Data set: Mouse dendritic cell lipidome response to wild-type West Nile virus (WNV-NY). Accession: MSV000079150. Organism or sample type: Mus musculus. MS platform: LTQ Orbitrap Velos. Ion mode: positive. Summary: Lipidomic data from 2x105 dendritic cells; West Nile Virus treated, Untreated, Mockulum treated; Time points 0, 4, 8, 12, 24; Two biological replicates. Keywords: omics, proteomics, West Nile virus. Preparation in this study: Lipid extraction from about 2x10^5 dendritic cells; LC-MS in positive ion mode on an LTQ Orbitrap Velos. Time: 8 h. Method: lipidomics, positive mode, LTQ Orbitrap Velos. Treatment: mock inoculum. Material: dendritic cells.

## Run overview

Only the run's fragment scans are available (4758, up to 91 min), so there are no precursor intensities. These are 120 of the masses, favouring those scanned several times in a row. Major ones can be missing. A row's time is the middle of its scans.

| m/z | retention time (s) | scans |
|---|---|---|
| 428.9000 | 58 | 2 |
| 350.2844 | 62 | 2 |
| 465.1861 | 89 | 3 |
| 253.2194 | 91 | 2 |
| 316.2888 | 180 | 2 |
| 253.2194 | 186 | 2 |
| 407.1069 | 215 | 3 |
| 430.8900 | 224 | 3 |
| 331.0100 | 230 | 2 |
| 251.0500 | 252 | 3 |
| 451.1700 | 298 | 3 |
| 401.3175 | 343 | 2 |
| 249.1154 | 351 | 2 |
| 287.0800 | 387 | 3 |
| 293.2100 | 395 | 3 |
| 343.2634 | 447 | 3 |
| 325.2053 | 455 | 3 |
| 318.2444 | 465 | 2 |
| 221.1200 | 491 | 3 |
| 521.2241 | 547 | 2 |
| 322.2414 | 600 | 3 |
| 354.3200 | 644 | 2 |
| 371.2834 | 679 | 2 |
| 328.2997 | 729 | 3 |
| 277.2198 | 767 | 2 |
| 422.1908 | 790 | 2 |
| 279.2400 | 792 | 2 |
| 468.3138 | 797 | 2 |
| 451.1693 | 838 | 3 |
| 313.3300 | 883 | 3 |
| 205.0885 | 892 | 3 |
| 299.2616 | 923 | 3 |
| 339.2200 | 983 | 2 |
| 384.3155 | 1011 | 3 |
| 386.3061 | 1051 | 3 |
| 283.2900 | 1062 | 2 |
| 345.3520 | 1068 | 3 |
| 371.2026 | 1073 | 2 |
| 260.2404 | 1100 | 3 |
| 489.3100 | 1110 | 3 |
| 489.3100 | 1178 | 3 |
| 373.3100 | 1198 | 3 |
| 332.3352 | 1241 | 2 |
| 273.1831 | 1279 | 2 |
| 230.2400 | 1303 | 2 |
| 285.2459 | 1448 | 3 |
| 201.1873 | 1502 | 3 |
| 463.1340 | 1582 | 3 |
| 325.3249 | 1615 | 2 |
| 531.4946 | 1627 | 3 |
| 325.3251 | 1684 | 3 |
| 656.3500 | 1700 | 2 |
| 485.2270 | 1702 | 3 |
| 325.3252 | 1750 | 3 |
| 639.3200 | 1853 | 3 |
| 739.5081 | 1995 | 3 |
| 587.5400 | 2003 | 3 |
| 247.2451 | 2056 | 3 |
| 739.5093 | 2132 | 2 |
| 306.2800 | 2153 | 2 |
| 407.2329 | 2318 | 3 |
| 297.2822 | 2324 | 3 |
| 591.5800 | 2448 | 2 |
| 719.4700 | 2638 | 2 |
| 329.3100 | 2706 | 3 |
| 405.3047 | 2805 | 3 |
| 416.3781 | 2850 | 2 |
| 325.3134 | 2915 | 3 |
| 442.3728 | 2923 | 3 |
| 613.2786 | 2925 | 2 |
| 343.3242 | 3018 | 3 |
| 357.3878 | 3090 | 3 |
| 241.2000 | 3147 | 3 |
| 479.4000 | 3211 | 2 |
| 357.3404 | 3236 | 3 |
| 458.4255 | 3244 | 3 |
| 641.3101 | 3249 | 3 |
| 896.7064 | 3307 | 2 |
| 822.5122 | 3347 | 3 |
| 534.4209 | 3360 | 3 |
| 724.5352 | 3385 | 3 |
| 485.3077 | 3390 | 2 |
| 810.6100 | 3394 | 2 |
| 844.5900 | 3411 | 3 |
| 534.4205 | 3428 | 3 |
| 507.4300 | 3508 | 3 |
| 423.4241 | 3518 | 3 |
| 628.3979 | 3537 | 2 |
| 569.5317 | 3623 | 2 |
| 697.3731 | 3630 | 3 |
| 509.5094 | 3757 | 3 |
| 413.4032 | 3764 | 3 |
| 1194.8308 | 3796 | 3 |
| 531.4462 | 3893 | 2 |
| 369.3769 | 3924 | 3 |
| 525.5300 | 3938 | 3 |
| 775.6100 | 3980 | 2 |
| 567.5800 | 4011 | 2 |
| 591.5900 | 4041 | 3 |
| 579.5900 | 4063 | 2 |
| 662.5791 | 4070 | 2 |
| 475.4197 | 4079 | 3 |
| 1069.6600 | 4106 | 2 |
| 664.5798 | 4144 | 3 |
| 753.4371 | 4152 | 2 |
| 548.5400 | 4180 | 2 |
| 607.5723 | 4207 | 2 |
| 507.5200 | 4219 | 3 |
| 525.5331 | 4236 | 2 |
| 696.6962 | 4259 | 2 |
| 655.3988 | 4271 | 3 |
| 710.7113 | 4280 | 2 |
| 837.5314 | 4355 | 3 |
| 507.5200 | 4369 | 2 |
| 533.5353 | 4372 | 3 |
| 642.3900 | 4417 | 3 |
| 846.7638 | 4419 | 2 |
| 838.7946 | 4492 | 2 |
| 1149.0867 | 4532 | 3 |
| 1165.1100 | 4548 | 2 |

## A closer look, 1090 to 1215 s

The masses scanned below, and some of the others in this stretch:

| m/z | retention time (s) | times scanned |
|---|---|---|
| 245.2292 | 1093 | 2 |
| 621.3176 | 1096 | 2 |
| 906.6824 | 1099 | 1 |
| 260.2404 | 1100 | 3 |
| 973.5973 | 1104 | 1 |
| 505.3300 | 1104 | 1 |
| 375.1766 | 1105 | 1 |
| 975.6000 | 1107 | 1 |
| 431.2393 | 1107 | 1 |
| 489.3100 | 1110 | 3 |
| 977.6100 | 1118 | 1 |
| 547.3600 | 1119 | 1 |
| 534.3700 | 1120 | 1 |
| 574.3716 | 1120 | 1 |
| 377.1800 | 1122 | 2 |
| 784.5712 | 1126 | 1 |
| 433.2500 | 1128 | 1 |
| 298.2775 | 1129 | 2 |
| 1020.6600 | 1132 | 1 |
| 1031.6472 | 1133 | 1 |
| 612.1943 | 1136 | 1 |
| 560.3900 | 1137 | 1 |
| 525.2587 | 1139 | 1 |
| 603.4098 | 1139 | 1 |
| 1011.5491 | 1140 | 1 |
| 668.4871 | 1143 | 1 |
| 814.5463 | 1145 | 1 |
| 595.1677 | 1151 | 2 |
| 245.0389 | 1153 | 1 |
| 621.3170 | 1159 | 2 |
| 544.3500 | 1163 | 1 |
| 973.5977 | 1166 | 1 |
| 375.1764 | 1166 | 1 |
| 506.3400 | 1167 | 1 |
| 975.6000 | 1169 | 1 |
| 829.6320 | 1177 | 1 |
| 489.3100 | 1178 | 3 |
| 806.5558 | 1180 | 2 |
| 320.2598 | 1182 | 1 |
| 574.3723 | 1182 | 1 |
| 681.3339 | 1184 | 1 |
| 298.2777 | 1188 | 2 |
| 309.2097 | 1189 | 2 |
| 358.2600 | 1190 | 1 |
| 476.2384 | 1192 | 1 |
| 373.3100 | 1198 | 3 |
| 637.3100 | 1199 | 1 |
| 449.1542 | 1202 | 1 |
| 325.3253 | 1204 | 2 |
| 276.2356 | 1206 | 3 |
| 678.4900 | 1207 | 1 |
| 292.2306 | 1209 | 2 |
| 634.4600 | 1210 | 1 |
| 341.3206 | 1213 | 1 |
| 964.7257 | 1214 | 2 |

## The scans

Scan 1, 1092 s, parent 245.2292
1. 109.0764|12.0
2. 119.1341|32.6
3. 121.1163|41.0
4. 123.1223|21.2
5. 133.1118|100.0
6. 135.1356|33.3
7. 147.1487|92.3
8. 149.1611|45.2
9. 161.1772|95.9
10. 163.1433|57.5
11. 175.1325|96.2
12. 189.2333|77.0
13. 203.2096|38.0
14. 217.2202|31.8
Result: Best ion formula, uncertain: C18H29+. This scan alone may not settle the call. Some main peaks are unassigned, so the spectrum may be mixed.

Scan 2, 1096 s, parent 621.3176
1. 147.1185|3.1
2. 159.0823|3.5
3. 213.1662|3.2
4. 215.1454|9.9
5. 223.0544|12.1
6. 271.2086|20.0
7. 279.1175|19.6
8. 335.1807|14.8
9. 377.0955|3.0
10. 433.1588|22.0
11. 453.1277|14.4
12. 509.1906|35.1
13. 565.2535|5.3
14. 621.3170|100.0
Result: Likely formula C33H50O7P2 ([M+H]+, ion C33H51O7P2+).
Peak assignments: m/z 621.3170 C33H51O7P2+ (precursor); m/z 565.2535 C29H43O7P2+; m/z 509.1906 C25H35O7P2+; m/z 453.1277 C21H27O7P2+; m/z 433.1588 C19H31O7P2+; m/z 377.0955 C15H23O7P2+; m/z 271.2086 C19H27O+; m/z 215.1454 C15H19O+; m/z 213.1662 C16H21+; m/z 159.0823 C11H11O+; m/z 147.1185 C11H15+

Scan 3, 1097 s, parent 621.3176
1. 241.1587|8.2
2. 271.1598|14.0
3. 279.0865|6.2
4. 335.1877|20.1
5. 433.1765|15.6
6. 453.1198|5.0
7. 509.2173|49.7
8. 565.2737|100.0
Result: The ion is C33H51O7P2+. This scan alone may not settle the call.

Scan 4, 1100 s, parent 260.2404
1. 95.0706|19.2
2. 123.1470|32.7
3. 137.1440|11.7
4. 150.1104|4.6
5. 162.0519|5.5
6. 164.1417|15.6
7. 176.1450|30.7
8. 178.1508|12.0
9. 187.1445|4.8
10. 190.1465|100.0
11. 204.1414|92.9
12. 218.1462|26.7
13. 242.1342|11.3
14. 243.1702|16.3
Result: The ion is C18H30N+. This scan alone may not settle the call. Some main peaks are unassigned, so the spectrum may be mixed.

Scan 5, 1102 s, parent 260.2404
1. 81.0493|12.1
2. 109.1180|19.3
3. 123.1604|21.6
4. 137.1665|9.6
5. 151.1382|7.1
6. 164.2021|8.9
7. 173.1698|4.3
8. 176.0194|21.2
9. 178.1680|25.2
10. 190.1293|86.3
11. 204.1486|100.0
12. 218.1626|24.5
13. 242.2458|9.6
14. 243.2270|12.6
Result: The ion is C18H30N+. This scan alone may not settle the call. Some main peaks are unassigned, so the spectrum may be mixed.

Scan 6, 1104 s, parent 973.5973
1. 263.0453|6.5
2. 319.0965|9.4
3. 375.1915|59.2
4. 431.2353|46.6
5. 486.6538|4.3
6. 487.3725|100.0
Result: Likely formula C29H43O4P ([2M+H]+, ion C58H87O8P2+). This ion alone may not settle the call.
Peak assignments: m/z 263.0453 C6H17O7P2+

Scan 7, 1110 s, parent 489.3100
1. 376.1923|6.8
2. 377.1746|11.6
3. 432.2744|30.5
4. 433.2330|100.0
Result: Best ion formula, uncertain: C29H44O4P+. What was isolated is the M+2 isotope of that ion.

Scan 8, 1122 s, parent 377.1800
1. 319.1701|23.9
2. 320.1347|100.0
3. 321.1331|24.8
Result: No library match. Formula candidates: C22H22FN4O+ 0.09.

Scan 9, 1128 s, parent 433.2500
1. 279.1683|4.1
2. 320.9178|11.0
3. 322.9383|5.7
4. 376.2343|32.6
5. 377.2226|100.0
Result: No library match. Formula candidates: C27H33N2O3+ 0.10.

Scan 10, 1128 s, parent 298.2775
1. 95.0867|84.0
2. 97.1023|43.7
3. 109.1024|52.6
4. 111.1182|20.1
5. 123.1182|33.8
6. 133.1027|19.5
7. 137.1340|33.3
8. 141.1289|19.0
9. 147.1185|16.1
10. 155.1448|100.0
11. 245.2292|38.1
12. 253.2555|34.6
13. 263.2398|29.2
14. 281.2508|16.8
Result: The ion is C18H36NO2+. Likely class: Fatty Acyls.
Peak assignments: m/z 281.2508 C18H33O2+; m/z 263.2398 C18H31O+; m/z 253.2555 C17H33O+; m/z 245.2292 C18H29+; m/z 155.1448 C10H19O+; m/z 147.1185 C11H15+; m/z 141.1289 C9H17O+; m/z 137.1340 C10H17+; m/z 133.1027 C10H13+; m/z 123.1182 C9H15+; m/z 111.1182 C8H15+; m/z 109.1024 C8H13+; m/z 97.1023 C7H13+; m/z 95.0867 C7H11+

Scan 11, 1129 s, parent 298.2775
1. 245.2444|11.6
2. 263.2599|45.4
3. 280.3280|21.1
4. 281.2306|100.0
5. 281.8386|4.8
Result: Best ion formula, uncertain: C18H36NO2+. Some main peaks are unassigned, so the spectrum may be mixed.

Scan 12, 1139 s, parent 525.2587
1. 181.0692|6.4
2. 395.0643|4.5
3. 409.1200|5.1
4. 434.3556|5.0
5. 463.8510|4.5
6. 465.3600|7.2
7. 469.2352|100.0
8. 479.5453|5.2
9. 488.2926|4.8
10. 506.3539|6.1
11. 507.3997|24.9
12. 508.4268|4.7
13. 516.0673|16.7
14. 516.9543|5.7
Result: Best ion formula, uncertain: C29H43KO4P+. This ion alone may not settle the call.
Peak assignments: m/z 469.2352 C26H39KO3P+

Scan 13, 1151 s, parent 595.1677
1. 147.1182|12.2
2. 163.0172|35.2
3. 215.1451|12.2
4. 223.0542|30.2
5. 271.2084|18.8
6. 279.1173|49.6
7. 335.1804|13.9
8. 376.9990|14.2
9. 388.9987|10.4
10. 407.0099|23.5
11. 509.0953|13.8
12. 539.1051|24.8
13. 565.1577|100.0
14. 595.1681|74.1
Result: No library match. Formula candidates: C25H32NaO15+ 0.22. Neutral losses: CH2O to 565.1577, C4H8 to 539.1051.

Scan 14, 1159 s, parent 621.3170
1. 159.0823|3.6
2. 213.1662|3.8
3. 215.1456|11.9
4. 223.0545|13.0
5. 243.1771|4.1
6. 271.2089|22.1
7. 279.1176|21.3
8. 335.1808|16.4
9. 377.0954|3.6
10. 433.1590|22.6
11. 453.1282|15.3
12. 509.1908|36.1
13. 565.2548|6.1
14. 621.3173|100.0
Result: Likely formula C33H50O7P2 ([M+H]+, ion C33H51O7P2+). Likely class: Benzene and substituted derivatives.
Peak assignments: m/z 621.3173 C33H51O7P2+ (precursor); m/z 565.2548 C29H43O7P2+; m/z 509.1908 C25H35O7P2+; m/z 453.1282 C21H27O7P2+; m/z 433.1590 C19H31O7P2+; m/z 377.0954 C15H23O7P2+; m/z 271.2089 C19H27O+; m/z 243.1771 C17H23O+; m/z 215.1456 C15H19O+; m/z 213.1662 C16H21+; m/z 159.0823 C11H11O+

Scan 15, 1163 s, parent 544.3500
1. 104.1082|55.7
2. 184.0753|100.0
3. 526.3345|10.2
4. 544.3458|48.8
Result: Likely the lipid LPC 20:4 (C28H50NO7P, [M+H]+).
Peak assignments: m/z 544.3458 C28H51NO7P+ (precursor); m/z 526.3345 C28H49NO6P+; m/z 184.0753 C5H15NO4P+; m/z 104.1082 C5H14NO+

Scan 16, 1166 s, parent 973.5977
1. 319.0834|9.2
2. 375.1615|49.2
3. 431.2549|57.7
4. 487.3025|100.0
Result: Likely formula C29H43O4P ([2M+H]+, ion C58H87O8P2+). This ion alone may not settle the call.

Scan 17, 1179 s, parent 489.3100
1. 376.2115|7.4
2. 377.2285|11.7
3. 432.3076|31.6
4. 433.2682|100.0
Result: Best ion formula, uncertain: C29H44O4P+. What was isolated is the M+2 isotope of that ion.

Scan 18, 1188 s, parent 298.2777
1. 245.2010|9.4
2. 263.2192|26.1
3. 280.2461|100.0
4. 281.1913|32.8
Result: Best ion formula, uncertain: C18H36NO2+. Some main peaks are unassigned, so the spectrum may be mixed.

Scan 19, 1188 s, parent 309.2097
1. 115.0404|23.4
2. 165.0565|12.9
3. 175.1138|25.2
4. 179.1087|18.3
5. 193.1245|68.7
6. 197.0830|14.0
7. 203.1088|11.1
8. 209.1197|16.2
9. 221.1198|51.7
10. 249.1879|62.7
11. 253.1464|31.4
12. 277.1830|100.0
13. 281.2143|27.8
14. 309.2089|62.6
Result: Likely formula C18H28O4 ([M+H]+, ion C18H29O4+).
Peak assignments: m/z 309.2089 C18H29O4+ (precursor); m/z 281.2143 C17H29O3+; m/z 277.1830 C17H25O3+; m/z 253.1464 C14H21O4+; m/z 249.1879 C16H25O2+; m/z 221.1198 C13H17O3+; m/z 209.1197 C12H17O3+; m/z 197.0830 C10H13O4+; m/z 193.1245 C12H17O2+; m/z 179.1087 C11H15O2+; m/z 175.1138 C12H15O+; m/z 165.0565 C9H9O3+; m/z 115.0404 C5H7O3+

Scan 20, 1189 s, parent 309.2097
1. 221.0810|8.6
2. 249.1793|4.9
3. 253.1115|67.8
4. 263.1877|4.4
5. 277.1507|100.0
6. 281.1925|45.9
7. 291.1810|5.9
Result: The ion is C18H29O4+. This scan alone may not settle the call. Some main peaks are unassigned, so the spectrum may be mixed.

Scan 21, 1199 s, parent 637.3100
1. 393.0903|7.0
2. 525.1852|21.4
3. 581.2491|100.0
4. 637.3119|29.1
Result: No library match. Formula candidates: C29H49O15+ 0.39. Neutral losses: C4H8 to 581.2491.

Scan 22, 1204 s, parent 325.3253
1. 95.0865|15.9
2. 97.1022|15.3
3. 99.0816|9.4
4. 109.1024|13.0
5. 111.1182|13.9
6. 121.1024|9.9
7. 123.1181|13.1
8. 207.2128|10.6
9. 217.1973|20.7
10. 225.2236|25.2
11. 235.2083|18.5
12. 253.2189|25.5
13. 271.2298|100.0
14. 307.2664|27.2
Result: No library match. No confident formula. By mass alone: 111.1182 C8H15+, 97.1022 C7H13+.

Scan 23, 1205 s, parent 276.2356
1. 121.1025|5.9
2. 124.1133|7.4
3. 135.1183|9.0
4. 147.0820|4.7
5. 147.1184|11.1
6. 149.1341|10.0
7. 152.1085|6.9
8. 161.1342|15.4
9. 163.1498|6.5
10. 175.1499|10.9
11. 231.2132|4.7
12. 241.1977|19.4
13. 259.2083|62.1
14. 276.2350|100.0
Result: Tentatively the lipid FA 18:4 amide (C18H29NO, [M+H]+).
Peak assignments: m/z 276.2350 C18H30NO+ (precursor); m/z 259.2083 C18H27O+; m/z 241.1977 C18H25+; m/z 231.2132 C17H27+; m/z 175.1499 C13H19+; m/z 163.1498 C12H19+; m/z 161.1342 C12H17+; m/z 152.1085 C9H14NO+; m/z 149.1341 C11H17+; m/z 147.1184 C11H15+; m/z 147.0820 C10H11O+; m/z 135.1183 C10H15+; m/z 124.1133 C8H14N+; m/z 121.1025 C9H13+

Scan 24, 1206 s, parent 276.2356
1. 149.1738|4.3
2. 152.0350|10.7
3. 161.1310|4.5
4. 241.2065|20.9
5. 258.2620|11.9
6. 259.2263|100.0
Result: Best ion formula, uncertain: C18H30NO+. Some main peaks are unassigned, so the spectrum may be mixed.

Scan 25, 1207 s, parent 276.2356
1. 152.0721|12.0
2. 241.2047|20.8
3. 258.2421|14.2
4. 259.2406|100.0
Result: The ion is C18H30NO+. This scan alone may not settle the call. Some main peaks are unassigned, so the spectrum may be mixed.

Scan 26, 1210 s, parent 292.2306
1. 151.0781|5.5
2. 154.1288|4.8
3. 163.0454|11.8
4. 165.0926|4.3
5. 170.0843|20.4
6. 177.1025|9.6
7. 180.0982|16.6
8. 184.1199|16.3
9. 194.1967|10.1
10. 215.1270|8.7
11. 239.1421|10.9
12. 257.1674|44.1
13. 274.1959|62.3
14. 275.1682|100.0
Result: The ion is C18H30NO2+. This scan alone may not settle the call. Some main peaks are unassigned, so the spectrum may be mixed.

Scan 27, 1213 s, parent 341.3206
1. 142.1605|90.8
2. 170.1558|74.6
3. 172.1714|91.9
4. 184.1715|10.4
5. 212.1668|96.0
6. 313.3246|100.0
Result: Likely formula C20H40N2O2 ([M+H]+, ion C20H41N2O2+).
Peak assignments: m/z 313.3246 C19H41N2O+; m/z 212.1668 C12H22NO2+; m/z 184.1715 C11H22NO+; m/z 172.1714 C10H22NO+; m/z 170.1558 C10H20NO+; m/z 142.1605 C9H20N+

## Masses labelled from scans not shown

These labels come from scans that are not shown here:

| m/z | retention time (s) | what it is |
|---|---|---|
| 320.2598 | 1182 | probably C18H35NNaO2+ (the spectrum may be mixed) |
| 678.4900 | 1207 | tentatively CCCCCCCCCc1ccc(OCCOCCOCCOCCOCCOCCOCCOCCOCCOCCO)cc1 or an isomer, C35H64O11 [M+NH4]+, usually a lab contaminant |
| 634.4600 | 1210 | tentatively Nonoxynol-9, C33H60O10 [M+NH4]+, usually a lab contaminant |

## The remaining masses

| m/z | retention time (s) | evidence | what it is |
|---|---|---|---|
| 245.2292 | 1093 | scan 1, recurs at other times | tentatively C18H29+ (the spectrum may be mixed) (perhaps background, or a peak's tail) |
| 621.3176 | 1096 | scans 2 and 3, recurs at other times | probably C33H50O7P2 [M+H]+ (perhaps background, or a peak's tail) |
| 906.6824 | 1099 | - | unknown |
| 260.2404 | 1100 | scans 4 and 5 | probably C18H30N+ (the spectrum may be mixed) |
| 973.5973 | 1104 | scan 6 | probably C29H43O4P [2M+H]+ |
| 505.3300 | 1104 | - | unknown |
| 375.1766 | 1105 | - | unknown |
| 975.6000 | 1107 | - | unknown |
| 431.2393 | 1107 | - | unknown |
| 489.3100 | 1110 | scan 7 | perhaps an isotope peak of C29H44O4P+ |
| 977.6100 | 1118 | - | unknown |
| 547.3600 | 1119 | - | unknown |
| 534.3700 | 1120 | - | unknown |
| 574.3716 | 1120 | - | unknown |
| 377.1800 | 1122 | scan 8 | unknown |
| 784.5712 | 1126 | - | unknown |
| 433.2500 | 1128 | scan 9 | unknown |
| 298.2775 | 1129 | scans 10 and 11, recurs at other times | C18H36NO2+ (perhaps background, or a peak's tail) |
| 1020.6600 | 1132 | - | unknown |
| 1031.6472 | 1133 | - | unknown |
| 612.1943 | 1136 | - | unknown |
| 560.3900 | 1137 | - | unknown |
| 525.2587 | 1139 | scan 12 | tentatively C29H43KO4P+ |
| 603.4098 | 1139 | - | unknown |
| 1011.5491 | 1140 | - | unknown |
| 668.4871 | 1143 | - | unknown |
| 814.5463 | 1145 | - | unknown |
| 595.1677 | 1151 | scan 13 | unknown |
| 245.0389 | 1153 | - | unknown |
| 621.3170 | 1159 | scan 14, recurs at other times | probably C33H50O7P2 [M+H]+ (perhaps background, or a peak's tail) |
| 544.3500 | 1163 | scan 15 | likely LPC 20:4, C28H50NO7P [M+H]+ |
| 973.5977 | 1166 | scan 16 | probably C29H43O4P [2M+H]+ |
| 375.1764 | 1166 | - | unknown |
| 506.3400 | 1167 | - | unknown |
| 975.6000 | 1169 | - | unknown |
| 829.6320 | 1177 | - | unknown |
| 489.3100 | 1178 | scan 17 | perhaps an isotope peak of C29H44O4P+ |
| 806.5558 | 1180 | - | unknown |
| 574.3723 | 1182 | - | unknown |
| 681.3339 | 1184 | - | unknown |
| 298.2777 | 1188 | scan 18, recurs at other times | tentatively C18H36NO2+ (the spectrum may be mixed) (perhaps background, or a peak's tail) |
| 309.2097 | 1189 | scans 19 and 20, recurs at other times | probably C18H28O4 [M+H]+ (perhaps background, or a peak's tail) |
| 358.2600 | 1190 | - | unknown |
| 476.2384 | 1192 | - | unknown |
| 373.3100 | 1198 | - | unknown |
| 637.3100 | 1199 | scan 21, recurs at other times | unknown (perhaps background, or a peak's tail) |
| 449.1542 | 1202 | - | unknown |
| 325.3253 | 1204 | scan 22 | unknown |
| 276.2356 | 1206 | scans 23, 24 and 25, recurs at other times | tentatively FA 18:4 amide, C18H29NO [M+H]+ (perhaps background, or a peak's tail) |
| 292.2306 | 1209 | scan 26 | probably C18H30NO2+ (the spectrum may be mixed) |
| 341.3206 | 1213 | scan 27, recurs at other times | probably C20H40N2O2 [M+H]+ (perhaps background, or a peak's tail) |
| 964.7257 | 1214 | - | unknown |